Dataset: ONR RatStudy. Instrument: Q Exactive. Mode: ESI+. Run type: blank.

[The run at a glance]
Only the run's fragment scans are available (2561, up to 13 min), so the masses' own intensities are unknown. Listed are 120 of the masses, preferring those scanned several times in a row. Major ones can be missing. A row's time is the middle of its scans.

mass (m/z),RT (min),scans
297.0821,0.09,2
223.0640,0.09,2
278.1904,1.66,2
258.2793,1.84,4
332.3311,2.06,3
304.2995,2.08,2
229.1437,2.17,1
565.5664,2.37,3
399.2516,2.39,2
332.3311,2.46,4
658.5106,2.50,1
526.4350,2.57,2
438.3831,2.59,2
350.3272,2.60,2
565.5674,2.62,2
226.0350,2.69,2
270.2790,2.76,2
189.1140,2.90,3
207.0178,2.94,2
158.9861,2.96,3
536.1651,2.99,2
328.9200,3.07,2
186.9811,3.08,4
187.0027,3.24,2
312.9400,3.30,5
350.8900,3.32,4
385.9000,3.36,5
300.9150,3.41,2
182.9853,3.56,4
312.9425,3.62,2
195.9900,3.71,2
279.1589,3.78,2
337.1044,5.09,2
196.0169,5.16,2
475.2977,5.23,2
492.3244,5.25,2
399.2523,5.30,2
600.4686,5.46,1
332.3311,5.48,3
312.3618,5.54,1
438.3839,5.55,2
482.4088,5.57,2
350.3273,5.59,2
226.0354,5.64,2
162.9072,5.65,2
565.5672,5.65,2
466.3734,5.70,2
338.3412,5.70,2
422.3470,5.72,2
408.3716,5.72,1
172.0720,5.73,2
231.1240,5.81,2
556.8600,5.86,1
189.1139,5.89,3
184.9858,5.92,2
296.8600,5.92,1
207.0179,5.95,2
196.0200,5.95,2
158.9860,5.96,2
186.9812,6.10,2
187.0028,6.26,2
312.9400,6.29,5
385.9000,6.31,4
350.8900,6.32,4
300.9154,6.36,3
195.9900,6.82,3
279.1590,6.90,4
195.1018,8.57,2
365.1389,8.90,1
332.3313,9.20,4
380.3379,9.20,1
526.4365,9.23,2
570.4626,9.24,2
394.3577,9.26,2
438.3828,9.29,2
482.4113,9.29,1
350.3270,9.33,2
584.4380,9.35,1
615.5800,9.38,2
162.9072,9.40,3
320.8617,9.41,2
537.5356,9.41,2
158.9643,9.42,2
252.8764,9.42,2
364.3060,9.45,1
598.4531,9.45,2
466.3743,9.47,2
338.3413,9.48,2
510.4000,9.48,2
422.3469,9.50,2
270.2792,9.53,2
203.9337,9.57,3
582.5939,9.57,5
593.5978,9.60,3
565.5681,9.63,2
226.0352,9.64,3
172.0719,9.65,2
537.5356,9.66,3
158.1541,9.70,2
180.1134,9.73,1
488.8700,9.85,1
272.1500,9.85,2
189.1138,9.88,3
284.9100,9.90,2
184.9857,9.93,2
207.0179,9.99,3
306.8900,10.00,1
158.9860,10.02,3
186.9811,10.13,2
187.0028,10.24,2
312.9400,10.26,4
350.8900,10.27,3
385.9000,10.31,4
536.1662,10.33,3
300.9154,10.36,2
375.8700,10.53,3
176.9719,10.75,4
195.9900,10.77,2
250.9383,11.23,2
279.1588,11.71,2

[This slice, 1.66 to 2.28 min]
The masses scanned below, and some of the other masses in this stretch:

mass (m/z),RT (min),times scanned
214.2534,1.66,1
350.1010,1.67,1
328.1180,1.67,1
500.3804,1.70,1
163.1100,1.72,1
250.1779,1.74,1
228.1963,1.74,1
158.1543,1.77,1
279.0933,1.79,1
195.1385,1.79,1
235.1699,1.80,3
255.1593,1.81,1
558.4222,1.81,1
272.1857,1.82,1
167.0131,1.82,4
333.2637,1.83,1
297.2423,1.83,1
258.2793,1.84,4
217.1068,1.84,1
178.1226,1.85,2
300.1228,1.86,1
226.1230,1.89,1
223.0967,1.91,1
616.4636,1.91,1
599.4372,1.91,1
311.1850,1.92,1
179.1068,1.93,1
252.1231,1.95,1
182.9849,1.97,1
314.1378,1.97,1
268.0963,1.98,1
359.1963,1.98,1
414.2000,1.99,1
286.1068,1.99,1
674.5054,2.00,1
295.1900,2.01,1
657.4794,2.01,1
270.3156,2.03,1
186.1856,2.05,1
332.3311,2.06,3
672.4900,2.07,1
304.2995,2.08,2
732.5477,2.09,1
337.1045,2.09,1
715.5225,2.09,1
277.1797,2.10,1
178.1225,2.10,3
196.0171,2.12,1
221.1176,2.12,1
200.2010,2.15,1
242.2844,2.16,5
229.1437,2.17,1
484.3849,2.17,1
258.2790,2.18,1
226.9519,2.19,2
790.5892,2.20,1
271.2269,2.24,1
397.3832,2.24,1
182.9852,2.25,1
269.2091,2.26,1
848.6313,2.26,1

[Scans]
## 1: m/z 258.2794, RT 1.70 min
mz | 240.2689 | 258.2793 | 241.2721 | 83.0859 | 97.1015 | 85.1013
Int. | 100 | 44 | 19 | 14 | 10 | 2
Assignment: C16H36NO+; most likely C16H35NO as [M+H]+. No structure assigned. Estimated probability 0.97.
Ranked candidates for C16H35NO [M+H]+: 0.22 1-aminohexadecan-2-ol, CCCCCCCCCCCCCCC(O)CN; 0.03 CCCCCCCCCCCCC(O)CCCN (in silico); 0.75 none of these
Annotated peaks: m/z 83.0859 C6H11+; m/z 97.1015 C7H13+; m/z 240.2689 C16H34N+ (loss of H2O); m/z 258.2793 precursor

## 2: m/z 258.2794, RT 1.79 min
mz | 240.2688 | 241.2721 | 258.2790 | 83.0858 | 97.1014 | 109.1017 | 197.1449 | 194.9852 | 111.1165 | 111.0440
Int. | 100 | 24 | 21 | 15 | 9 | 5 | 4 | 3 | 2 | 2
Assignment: C16H36NO+; most likely C16H35NO as [M+H]+. No structure assigned. Estimated probability 0.95.
Ranked candidates for C16H35NO [M+H]+: 0.22 1-aminohexadecan-2-ol, CCCCCCCCCCCCCCC(O)CN; 0.03 CCCCCCCCCCCCC(O)CCCN (in silico); 0.75 none of these
Annotated peaks: m/z 83.0858 C6H11+; m/z 97.1014 C7H13+; m/z 109.1017 C8H13+; m/z 240.2688 C16H34N+ (loss of H2O); m/z 258.2790 precursor

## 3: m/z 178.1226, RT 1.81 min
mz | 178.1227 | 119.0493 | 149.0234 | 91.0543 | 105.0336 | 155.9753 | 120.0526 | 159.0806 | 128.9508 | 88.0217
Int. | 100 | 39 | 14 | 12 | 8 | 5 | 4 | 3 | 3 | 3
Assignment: Ion formula C11H16NO+; adduct and structure open. Estimated probability 1.00.
Annotated peaks: m/z 91.0543 C7H7+ (loss of C4H9NO); m/z 105.0336 C7H5O+ (loss of C4H11N); m/z 119.0493 C8H7O+ (loss of C3H9N); m/z 178.1227 precursor

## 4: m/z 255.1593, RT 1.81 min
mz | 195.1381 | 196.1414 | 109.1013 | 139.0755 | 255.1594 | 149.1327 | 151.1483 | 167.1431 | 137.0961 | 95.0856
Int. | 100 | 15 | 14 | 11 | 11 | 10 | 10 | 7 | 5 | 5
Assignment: C14H23O4+; most likely C14H22O4 as [M+H]+. No structure assigned. Estimated probability 0.91.
Annotated peaks: m/z 95.0856 C7H11+ (loss of C7H12O4); m/z 109.1013 C8H13+ (loss of C6H10O4); m/z 137.0961 C9H13O+ (loss of C5H10O3); m/z 139.0755 C8H11O2+ (loss of C6H12O2); m/z 149.1327 C11H17+ (loss of C3H6O4); m/z 151.1483 C11H19+ (loss of C3H4O4); m/z 167.1431 C11H19O+ (loss of C3H4O3); m/z 195.1381 C12H19O2+ (loss of C2H4O2); m/z 255.1594 precursor

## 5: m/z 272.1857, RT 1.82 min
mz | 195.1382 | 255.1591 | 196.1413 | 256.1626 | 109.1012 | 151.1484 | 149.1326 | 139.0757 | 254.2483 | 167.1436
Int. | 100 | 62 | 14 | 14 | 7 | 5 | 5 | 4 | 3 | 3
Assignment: Appears at about the same time as scan 4, and the two masses fit one molecule, C14H22O4, as [M+H]+ there and [M+NH4]+ here. The ion is then C14H26NO4+.
Ranked candidates for C14H22O4 [M+NH4]+: 0.17 CCC1(C(C)C)OC(=O)C(=C(C)OC(C)=O)C1C; 0.06 CC(C)(C)CC(C)(C)C1=CC(=O)OC1CC(=O)O; 0.05 CCC1(CC)OC(=O)C(=C(C)OC(C)=O)C1(C)C; 0.72 none of these
Annotated peaks: m/z 109.1012 C8H13+ (loss of C6H13NO4); m/z 139.0757 C8H11O2+ (loss of C6H15NO2); m/z 149.1326 C11H17+ (loss of C3H9NO4); m/z 151.1484 C11H19+ (loss of C3H7NO4); m/z 195.1382 C12H19O2+ (loss of C2H7NO2); m/z 255.1591 C14H23O4+ (loss of NH3)

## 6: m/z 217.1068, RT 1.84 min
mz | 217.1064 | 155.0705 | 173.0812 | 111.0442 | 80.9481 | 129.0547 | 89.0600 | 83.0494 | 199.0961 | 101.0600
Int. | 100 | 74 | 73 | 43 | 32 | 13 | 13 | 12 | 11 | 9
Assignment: Ion formula C10H17O5+; adduct and structure open. Estimated probability 0.99.
Annotated peaks: m/z 83.0494 C5H7O+ (loss of C5H10O4); m/z 89.0600 C4H9O2+ (loss of C6H8O3); m/z 101.0600 C5H9O2+ (loss of C5H8O3); m/z 111.0442 C6H7O2+ (loss of C4H10O3); m/z 129.0547 C6H9O3+ (loss of C4H8O2); m/z 155.0705 C8H11O3+ (loss of C2H6O2); m/z 173.0812 C8H13O4+ (loss of C2H4O); m/z 199.0961 C10H15O4+ (loss of H2O); m/z 217.1064 precursor

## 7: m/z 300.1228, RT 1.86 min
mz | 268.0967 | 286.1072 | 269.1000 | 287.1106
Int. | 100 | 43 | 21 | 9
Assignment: C17H18NO4+; most likely C17H17NO4 as [M+H]+. No structure assigned. Estimated probability 0.97. Likely class: Coumarins and derivatives.
Ranked candidates for C17H17NO4 [M+H]+: 0.20 COC(=O)c1cc2cc3c4c(c2oc1=O)CCCN4CCC3 (in silico); 0.80 none of these
Annotated peaks: m/z 268.0967 C16H14NO3+ (loss of CH4O); m/z 286.1072 C16H16NO4+ (loss of CH2)

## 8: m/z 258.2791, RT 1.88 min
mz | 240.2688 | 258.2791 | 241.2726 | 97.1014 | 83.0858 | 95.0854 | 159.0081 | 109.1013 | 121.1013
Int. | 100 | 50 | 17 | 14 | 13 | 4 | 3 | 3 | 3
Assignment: C16H36NO+; most likely C16H35NO as [M+H]+. No structure assigned. Estimated probability 0.96.
Ranked candidates for C16H35NO [M+H]+: 0.22 1-aminohexadecan-2-ol, CCCCCCCCCCCCCCC(O)CN; 0.03 CCCCCCCCCCCCC(O)CCCN (in silico); 0.75 none of these
Annotated peaks: m/z 83.0858 C6H11+; m/z 97.1014 C7H13+; m/z 240.2688 C16H34N+ (loss of H2O); m/z 258.2791 precursor

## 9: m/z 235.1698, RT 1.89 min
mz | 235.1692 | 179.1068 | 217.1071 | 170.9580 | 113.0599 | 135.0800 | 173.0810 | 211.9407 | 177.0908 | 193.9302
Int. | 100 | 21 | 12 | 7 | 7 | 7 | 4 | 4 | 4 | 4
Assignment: Ion formula C15H23O2+; adduct and structure open. Estimated probability 0.91.
Annotated peaks: m/z 113.0599 C6H9O2+ (loss of C9H14); m/z 135.0800 C9H11O+ (loss of C6H12O); m/z 177.0908 C11H13O2+ (loss of C4H10); m/z 179.1068 C11H15O2+ (loss of C4H8); m/z 235.1692 precursor

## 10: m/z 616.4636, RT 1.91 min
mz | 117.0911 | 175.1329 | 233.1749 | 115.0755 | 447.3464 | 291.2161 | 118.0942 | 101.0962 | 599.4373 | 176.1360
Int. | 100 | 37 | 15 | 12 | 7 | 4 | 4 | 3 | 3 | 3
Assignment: PPG (10), CC(O)COC(C)COC(C)COC(C)COC(C)COC(C)COC(C)COC(C)COC(C)COC(C)CO or a close isomer (C30H62O11, [M+NH4]+). Estimated probability 0.94.
Ranked candidates for C30H62O11 [M+NH4]+: 0.24 PPG (10), CC(O)COC(C)COC(C)COC(C)COC(C)COC(C)COC(C)COC(C)COC(C)COC(C)CO; 0.10 CC(O)COC(C)COC(C)COC(C)COC(C)COCC(C)OCC(C)OCC(C)OCC(C)OCC(C)O; 0.66 none of these
Annotated peaks: m/z 115.0755 C6H11O2+; m/z 117.0911 C6H13O2+; m/z 175.1329 C9H19O3+; m/z 233.1749 C12H25O4+; m/z 291.2161 C15H31O5+

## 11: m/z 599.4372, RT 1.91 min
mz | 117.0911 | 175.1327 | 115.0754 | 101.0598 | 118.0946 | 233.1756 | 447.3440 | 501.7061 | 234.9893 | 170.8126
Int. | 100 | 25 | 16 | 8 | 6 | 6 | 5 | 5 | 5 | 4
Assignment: Appears at about the same time as scan 10, and the two masses fit one molecule, C30H62O11, as [M+NH4]+ there and [M+H]+ here. PPG (10), CC(O)COC(C)COC(C)COC(C)COC(C)COC(C)COC(C)COC(C)COC(C)COC(C)CO or a close isomer (C30H62O11, [M+H]+). Estimated probability 0.95. Likely class: Organooxygen compounds.
Ranked candidates for C30H62O11 [M+H]+: 0.50 PPG (10), CC(O)COC(C)COC(C)COC(C)COC(C)COC(C)COC(C)COC(C)COC(C)COC(C)CO; 0.09 CC(O)COC(C)COC(C)COC(C)COC(C)COCC(C)OCC(C)OCC(C)OCC(C)OCC(C)O; 0.41 none of these
Annotated peaks: m/z 101.0598 C5H9O2+; m/z 115.0754 C6H11O2+; m/z 117.0911 C6H13O2+; m/z 175.1327 C9H19O3+; m/z 233.1756 C12H25O4+

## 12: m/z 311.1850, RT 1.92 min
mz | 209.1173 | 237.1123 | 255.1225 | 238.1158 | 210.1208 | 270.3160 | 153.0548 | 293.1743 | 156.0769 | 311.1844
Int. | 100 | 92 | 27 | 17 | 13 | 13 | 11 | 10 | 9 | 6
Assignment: C17H27O5+; most likely C17H26O5 as [M+H]+. No structure assigned. Estimated probability 0.80.
Annotated peaks: m/z 153.0548 C8H9O3+ (loss of C9H18O2); m/z 209.1173 C12H17O3+ (loss of C5H10O2); m/z 237.1123 C13H17O4+ (loss of C4H10O); m/z 255.1225 C13H19O5+ (loss of C4H8); m/z 293.1743 C17H25O4+ (loss of H2O); m/z 311.1844 precursor

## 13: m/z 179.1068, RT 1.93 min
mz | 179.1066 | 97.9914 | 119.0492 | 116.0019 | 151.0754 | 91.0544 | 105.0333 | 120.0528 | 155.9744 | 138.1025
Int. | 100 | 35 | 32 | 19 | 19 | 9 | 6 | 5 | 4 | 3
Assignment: C11H15O2+; most likely C11H14O2 as [M+H]+. No structure assigned. Estimated probability 0.94.
Annotated peaks: m/z 91.0544 C7H7+ (loss of C4H8O2); m/z 105.0333 C7H5O+ (loss of C4H10O); m/z 119.0492 C8H7O+ (loss of C3H8O); m/z 151.0754 C9H11O2+ (loss of C2H4); m/z 179.1066 precursor

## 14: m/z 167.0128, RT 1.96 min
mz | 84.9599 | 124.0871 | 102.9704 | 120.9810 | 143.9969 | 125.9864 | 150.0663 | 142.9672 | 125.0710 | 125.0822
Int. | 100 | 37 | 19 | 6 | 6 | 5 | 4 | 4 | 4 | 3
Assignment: Likely calcium adduct ion: CaC5H7N2O2+. Estimated probability 0.89.

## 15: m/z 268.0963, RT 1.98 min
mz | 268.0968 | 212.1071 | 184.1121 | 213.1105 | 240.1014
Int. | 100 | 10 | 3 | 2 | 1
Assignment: Ion formula C16H14NO3+; adduct and structure open. Estimated probability 0.99.
Annotated peaks: m/z 184.1121 C13H14N+ (loss of C3O3); m/z 212.1071 C14H14NO+ (loss of C2O2); m/z 240.1014 C15H14NO2+ (loss of CO); m/z 268.0968 precursor

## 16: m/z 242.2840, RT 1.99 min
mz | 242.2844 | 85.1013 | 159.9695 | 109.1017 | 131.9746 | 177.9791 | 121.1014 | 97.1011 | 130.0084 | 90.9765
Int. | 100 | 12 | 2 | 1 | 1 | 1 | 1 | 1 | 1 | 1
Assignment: Ion formula C16H36N+; adduct and structure open. Estimated probability 1.00. Likely class: Organonitrogen compounds.
Annotated peaks: m/z 85.1013 C6H13+ (loss of C10H23N); m/z 97.1011 C7H13+; m/z 242.2844 precursor

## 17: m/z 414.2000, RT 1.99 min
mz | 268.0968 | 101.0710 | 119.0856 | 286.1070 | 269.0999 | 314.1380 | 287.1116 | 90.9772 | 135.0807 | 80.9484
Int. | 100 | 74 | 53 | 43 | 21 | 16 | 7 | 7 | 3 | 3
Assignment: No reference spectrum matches. No formula scored well.

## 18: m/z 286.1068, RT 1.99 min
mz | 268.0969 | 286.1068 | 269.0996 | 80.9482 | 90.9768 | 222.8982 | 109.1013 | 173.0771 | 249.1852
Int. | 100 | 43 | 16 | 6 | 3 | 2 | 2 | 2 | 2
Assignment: Likely Coumarin 343, O=C(O)c1cc2cc3c4c(c2oc1=O)CCCN4CCC3 (C16H15NO4, [M+H]+). Estimated probability 0.74. Likely class: Coumarins and derivatives.
Ranked candidates for C16H15NO4 [M+H]+: 0.74 Coumarin 343, O=C(O)c1cc2cc3c4c(c2oc1=O)CCCN4CCC3; 0.26 none of these
Annotated peaks: m/z 268.0969 C16H14NO3+ (loss of H2O); m/z 286.1068 precursor

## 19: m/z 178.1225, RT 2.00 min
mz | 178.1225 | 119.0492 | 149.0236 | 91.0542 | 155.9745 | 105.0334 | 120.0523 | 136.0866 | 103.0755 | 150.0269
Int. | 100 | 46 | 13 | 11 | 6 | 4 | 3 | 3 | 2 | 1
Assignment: Ion formula C11H16NO+; adduct and structure open. Estimated probability 1.00.
Annotated peaks: m/z 91.0542 C7H7+ (loss of C4H9NO); m/z 105.0334 C7H5O+ (loss of C4H11N); m/z 119.0492 C8H7O+ (loss of C3H9N); m/z 178.1225 precursor

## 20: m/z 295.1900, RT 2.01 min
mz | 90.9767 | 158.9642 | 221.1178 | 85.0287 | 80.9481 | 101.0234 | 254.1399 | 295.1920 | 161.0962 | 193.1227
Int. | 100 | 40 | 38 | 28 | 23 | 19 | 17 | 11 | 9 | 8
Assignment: Ion formula C17H27O4+; adduct and structure open. Some main peaks are unassigned, so the spectrum may be mixed.

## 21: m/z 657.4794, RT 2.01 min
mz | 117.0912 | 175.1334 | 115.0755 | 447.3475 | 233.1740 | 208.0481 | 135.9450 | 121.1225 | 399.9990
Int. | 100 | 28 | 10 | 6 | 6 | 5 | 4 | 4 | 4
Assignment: Likely PPG (11), CC(O)COC(C)COC(C)COC(C)COC(C)COC(C)COC(C)COC(C)COC(C)COC(C)COC(C)CO (C33H68O12, [M+H]+). Estimated probability 0.83. Likely class: Organooxygen compounds.
Ranked candidates for C33H68O12 [M+H]+: 0.83 PPG (11), CC(O)COC(C)COC(C)COC(C)COC(C)COC(C)COC(C)COC(C)COC(C)COC(C)COC(C)CO; 0.17 none of these
Annotated peaks: m/z 115.0755 C6H11O2+; m/z 117.0912 C6H13O2+; m/z 175.1334 C9H19O3+; m/z 233.1740 C12H25O4+

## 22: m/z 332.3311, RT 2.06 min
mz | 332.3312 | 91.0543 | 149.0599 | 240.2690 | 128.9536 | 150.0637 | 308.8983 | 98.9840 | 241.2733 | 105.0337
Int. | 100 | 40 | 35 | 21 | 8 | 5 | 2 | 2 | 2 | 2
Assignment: Ion formula C23H42N+; adduct and structure open. Estimated probability 1.00. Likely class: Benzene and substituted derivatives.
Annotated peaks: m/z 91.0543 C7H7+; m/z 240.2690 C16H34N+ (loss of C7H8); m/z 332.3312 precursor

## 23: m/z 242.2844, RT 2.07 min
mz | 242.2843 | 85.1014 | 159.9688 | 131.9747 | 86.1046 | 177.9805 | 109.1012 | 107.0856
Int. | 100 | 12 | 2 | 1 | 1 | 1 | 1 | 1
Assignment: Ion formula C16H36N+; adduct and structure open. Estimated probability 1.00. Likely class: Organonitrogen compounds.
Annotated peaks: m/z 85.1014 C6H13+ (loss of C10H23N); m/z 242.2843 precursor

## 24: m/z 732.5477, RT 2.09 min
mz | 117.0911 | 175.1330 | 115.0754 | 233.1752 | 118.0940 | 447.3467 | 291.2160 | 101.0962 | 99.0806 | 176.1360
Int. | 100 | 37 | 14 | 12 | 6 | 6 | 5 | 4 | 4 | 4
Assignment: PPG (12), CC(O)COC(C)COC(C)COC(C)COC(C)COC(C)COC(C)COC(C)COC(C)COC(C)COC(C)COC(C)CO or a close isomer (C36H74O13, [M+NH4]+). Estimated probability 0.94.
Ranked candidates for C36H74O13 [M+NH4]+: 0.45 PPG (12), CC(O)COC(C)COC(C)COC(C)COC(C)COC(C)COC(C)COC(C)COC(C)COC(C)COC(C)COC(C)CO; 0.55 none of these
Annotated peaks: m/z 115.0754 C6H11O2+; m/z 117.0911 C6H13O2+; m/z 175.1330 C9H19O3+; m/z 233.1752 C12H25O4+; m/z 291.2160 C15H31O5+

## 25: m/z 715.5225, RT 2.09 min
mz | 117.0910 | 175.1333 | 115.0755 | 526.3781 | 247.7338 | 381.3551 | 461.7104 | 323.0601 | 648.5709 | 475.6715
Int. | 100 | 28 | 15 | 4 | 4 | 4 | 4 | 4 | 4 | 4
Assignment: Elutes with scan 24, and together they fit one molecule, C36H74O13, as [M+NH4]+ there and [M+H]+ here. [M+H]+ of C36H74O13; best candidate, uncertain: PPG (12), CC(O)COC(C)COC(C)COC(C)COC(C)COC(C)COC(C)COC(C)COC(C)COC(C)COC(C)COC(C)CO. Estimated probability 0.67. Likely class: Organooxygen compounds.
Ranked candidates for C36H74O13 [M+H]+: 0.67 PPG (12), CC(O)COC(C)COC(C)COC(C)COC(C)COC(C)COC(C)COC(C)COC(C)COC(C)COC(C)COC(C)CO; 0.33 none of these
Annotated peaks: m/z 115.0755 C6H11O2+; m/z 117.0910 C6H13O2+; m/z 175.1333 C9H19O3+

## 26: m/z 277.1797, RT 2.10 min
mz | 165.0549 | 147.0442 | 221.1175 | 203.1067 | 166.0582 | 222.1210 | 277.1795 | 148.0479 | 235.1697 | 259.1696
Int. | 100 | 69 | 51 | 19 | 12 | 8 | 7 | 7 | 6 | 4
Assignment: Tentatively 3,5-Di-tert-butyl-4-hydroxycinnamic acid, (E)-, CC(C)(C)c1cc(C=CC(=O)O)cc(C(C)(C)C)c1O or a related isomer (C17H24O3, [M+H]+). Estimated probability 0.52. Likely class: Cinnamic acids and derivatives.
Ranked candidates for C17H24O3 [M+H]+: 0.40 3,5-Di-tert-butyl-4-hydroxycinnamic acid, (E)-, CC(C)(C)c1cc(C=CC(=O)O)cc(C(C)(C)C)c1O; 0.04 6,8-ditert-butyl-2-hydroxy-2,3-dihydrochromen-4-one, CC(C)(C)c1cc2c(c(C(C)(C)C)c1)OC(O)CC2=O; 0.56 none of these
Annotated peaks: m/z 147.0442 C9H7O2+ (loss of C8H18O); m/z 165.0549 C9H9O3+ (loss of C8H16); m/z 203.1067 C13H15O2+ (loss of C4H10O); m/z 221.1175 C13H17O3+ (loss of C4H8); m/z 235.1697 C15H23O2+ (loss of C2H2O); m/z 259.1696 C17H23O2+ (loss of H2O); m/z 277.1795 precursor

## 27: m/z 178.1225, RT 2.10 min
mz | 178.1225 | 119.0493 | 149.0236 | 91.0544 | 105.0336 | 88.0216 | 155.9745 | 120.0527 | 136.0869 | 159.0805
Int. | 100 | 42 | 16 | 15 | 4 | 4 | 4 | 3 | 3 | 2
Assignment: Ion formula C11H16NO+; adduct and structure open. Estimated probability 1.00.
Annotated peaks: m/z 91.0544 C7H7+ (loss of C4H9NO); m/z 105.0336 C7H5O+ (loss of C4H11N); m/z 119.0493 C8H7O+ (loss of C3H9N); m/z 178.1225 precursor

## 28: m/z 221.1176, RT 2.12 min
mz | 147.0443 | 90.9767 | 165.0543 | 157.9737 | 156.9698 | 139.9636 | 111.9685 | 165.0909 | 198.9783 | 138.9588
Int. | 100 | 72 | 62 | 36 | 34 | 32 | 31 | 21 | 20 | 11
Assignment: C13H17O3+; most likely C13H16O3 as [M+H]+. No structure assigned.

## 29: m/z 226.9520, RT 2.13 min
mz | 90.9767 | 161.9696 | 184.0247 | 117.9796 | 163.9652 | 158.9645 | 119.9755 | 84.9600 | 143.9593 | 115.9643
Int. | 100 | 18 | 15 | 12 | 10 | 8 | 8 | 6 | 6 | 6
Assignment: Reads as salt cluster ion. Estimated probability 0.80.

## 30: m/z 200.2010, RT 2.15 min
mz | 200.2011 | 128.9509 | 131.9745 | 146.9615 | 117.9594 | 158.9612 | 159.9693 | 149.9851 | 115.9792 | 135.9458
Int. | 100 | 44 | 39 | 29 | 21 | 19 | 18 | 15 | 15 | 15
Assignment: Ion formula probably C12H26NO+. The call may need more than this one scan. Some main peaks are unassigned, so the spectrum may be mixed.

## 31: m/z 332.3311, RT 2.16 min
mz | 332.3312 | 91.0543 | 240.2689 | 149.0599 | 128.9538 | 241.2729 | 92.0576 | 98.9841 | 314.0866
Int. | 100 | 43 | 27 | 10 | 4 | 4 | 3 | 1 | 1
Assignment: Ion formula C23H42N+; adduct and structure open. Estimated probability 1.00. Likely class: Benzene and substituted derivatives.
Annotated peaks: m/z 91.0543 C7H7+; m/z 240.2689 C16H34N+ (loss of C7H8); m/z 332.3312 precursor

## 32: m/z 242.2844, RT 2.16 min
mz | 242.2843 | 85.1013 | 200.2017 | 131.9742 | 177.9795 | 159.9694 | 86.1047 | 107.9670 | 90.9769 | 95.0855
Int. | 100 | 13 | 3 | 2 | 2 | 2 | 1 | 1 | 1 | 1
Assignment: Ion formula C16H36N+; adduct and structure open. Estimated probability 1.00. Likely class: Organonitrogen compounds.
Annotated peaks: m/z 85.1013 C6H13+ (loss of C10H23N); m/z 242.2843 precursor

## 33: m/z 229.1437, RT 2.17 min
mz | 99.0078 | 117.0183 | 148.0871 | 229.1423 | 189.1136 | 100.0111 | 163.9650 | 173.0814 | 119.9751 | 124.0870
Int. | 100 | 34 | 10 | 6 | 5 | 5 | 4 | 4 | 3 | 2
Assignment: C12H21O4+; most likely C12H20O4 as [M+H]+. No structure assigned. Estimated probability 0.96. Likely class: Fatty Acyls.
Annotated peaks: m/z 99.0078 C4H3O3+ (loss of C8H18O); m/z 117.0183 C4H5O4+ (loss of C8H16); m/z 189.1136 C9H17O4+ (loss of C3H4); m/z 229.1423 precursor

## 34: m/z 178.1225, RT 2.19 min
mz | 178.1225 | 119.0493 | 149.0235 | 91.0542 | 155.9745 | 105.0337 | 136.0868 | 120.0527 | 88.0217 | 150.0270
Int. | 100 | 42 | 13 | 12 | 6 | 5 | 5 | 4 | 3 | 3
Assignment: Ion formula C11H16NO+; adduct and structure open. Estimated probability 1.00.
Annotated peaks: m/z 91.0542 C7H7+ (loss of C4H9NO); m/z 105.0337 C7H5O+ (loss of C4H11N); m/z 119.0493 C8H7O+ (loss of C3H9N); m/z 178.1225 precursor

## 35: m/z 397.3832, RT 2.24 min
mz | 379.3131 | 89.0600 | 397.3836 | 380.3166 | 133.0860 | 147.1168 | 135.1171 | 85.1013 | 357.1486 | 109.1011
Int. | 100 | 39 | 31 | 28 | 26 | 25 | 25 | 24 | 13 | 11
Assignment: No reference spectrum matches. No formula scored well.

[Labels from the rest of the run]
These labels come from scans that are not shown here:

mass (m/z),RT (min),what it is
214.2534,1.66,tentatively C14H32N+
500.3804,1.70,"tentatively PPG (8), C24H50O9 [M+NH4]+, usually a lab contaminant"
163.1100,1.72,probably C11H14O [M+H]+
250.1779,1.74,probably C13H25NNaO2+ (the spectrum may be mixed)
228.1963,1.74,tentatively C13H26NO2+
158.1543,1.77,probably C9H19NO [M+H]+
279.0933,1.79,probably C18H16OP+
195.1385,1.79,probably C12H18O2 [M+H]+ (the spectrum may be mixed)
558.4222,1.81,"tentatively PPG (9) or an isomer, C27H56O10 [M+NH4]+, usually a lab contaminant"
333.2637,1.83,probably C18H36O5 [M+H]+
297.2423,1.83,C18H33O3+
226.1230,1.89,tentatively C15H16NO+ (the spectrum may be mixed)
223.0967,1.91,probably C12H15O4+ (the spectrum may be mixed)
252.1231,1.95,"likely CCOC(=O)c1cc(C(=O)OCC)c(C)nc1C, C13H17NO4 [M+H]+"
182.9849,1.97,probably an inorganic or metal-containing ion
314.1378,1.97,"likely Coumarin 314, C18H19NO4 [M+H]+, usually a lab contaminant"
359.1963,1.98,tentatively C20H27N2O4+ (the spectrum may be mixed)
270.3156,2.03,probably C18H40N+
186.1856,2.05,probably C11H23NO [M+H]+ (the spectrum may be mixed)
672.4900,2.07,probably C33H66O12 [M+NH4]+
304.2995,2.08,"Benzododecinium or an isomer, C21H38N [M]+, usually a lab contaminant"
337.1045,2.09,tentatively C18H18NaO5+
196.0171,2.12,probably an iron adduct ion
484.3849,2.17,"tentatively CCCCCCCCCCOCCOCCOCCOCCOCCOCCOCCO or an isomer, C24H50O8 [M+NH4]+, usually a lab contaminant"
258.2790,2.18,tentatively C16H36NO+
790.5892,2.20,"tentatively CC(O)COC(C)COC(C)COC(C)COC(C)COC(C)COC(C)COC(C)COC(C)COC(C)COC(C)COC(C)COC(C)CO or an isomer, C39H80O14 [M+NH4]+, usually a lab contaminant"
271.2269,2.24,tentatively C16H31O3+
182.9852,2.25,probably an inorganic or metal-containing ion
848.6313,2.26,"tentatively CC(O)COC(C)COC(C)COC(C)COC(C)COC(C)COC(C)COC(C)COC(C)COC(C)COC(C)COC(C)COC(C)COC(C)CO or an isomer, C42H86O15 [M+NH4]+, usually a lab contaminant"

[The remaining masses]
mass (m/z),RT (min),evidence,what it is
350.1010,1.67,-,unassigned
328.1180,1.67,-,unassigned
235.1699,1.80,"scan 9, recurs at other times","C15H23O2+ (perhaps background, or a peak's tail)"
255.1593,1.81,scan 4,probably C14H22O4 [M+H]+
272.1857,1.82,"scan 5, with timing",probably [M+NH4]+ of the molecule that gives 255.1593 (C14H22O4)
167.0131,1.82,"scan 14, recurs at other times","probably a calcium adduct ion (perhaps background, or a peak's tail)"
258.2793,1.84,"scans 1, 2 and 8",probably C16H35NO [M+H]+
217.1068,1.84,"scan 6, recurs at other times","C10H17O5+ (perhaps background, or a peak's tail)"
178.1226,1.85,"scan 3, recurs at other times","C11H16NO+ (perhaps background, or a peak's tail)"
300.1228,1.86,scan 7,probably C17H17NO4 [M+H]+
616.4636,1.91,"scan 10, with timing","probably [M+NH4]+ of the molecule that gives 599.4372 (PPG (10) or an isomer), usually a lab contaminant"
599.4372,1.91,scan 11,"PPG (10) or an isomer, C30H62O11 [M+H]+, usually a lab contaminant"
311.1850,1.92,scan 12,probably C17H26O5 [M+H]+
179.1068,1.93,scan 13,probably C11H14O2 [M+H]+
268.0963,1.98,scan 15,C16H14NO3+
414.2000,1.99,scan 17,unassigned
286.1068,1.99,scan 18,"likely Coumarin 343, C16H15NO4 [M+H]+, usually a lab contaminant"
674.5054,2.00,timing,"probably [M+NH4]+ of the molecule that gives 657.4794 (likely PPG (11)), usually a lab contaminant"
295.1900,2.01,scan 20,probably C17H27O4+ (the spectrum may be mixed)
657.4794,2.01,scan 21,"likely PPG (11), C33H68O12 [M+H]+, usually a lab contaminant"
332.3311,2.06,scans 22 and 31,C23H42N+
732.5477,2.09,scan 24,"PPG (12) or an isomer, C36H74O13 [M+NH4]+, usually a lab contaminant"
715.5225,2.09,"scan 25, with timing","probably [M+H]+ of the molecule that gives 732.5477 (PPG (12) or an isomer), usually a lab contaminant"
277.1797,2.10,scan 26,"tentatively 3,5-Di-tert-butyl-4-hydroxycinnamic acid, (E)- or an isomer, C17H24O3 [M+H]+, usually a lab contaminant"
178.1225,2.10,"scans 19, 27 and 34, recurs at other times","C11H16NO+ (perhaps background, or a peak's tail)"
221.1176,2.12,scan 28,probably C13H16O3 [M+H]+
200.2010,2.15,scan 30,tentatively C12H26NO+ (the spectrum may be mixed)
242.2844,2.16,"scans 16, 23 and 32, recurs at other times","C16H36N+ (perhaps background, or a peak's tail)"
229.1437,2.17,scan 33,probably C12H20O4 [M+H]+
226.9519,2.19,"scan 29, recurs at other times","probably a salt cluster ion (perhaps background, or a peak's tail)"
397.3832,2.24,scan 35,unassigned
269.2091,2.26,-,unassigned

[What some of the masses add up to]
- At 1.81 min, 2 masses probably come from one molecule, C14H22O4: 255.1593 [M+H]+ and 272.1857 [M+NH4]+.
- At 1.91 min, 2 masses probably come from one molecule, PPG (10) or an isomer (C30H62O11), usually a lab contaminant: 599.4372 [M+H]+ and 616.4636 [M+NH4]+.
- At 2.01 min, 2 masses probably come from one molecule, likely PPG (11) (C33H68O12), usually a lab contaminant: 657.4794 [M+H]+ and 674.5054 [M+NH4]+.
- At 2.09 min, 2 masses probably come from one molecule, PPG (12) or an isomer (C36H74O13), usually a lab contaminant: 732.5477 [M+NH4]+ and 715.5225 [M+H]+.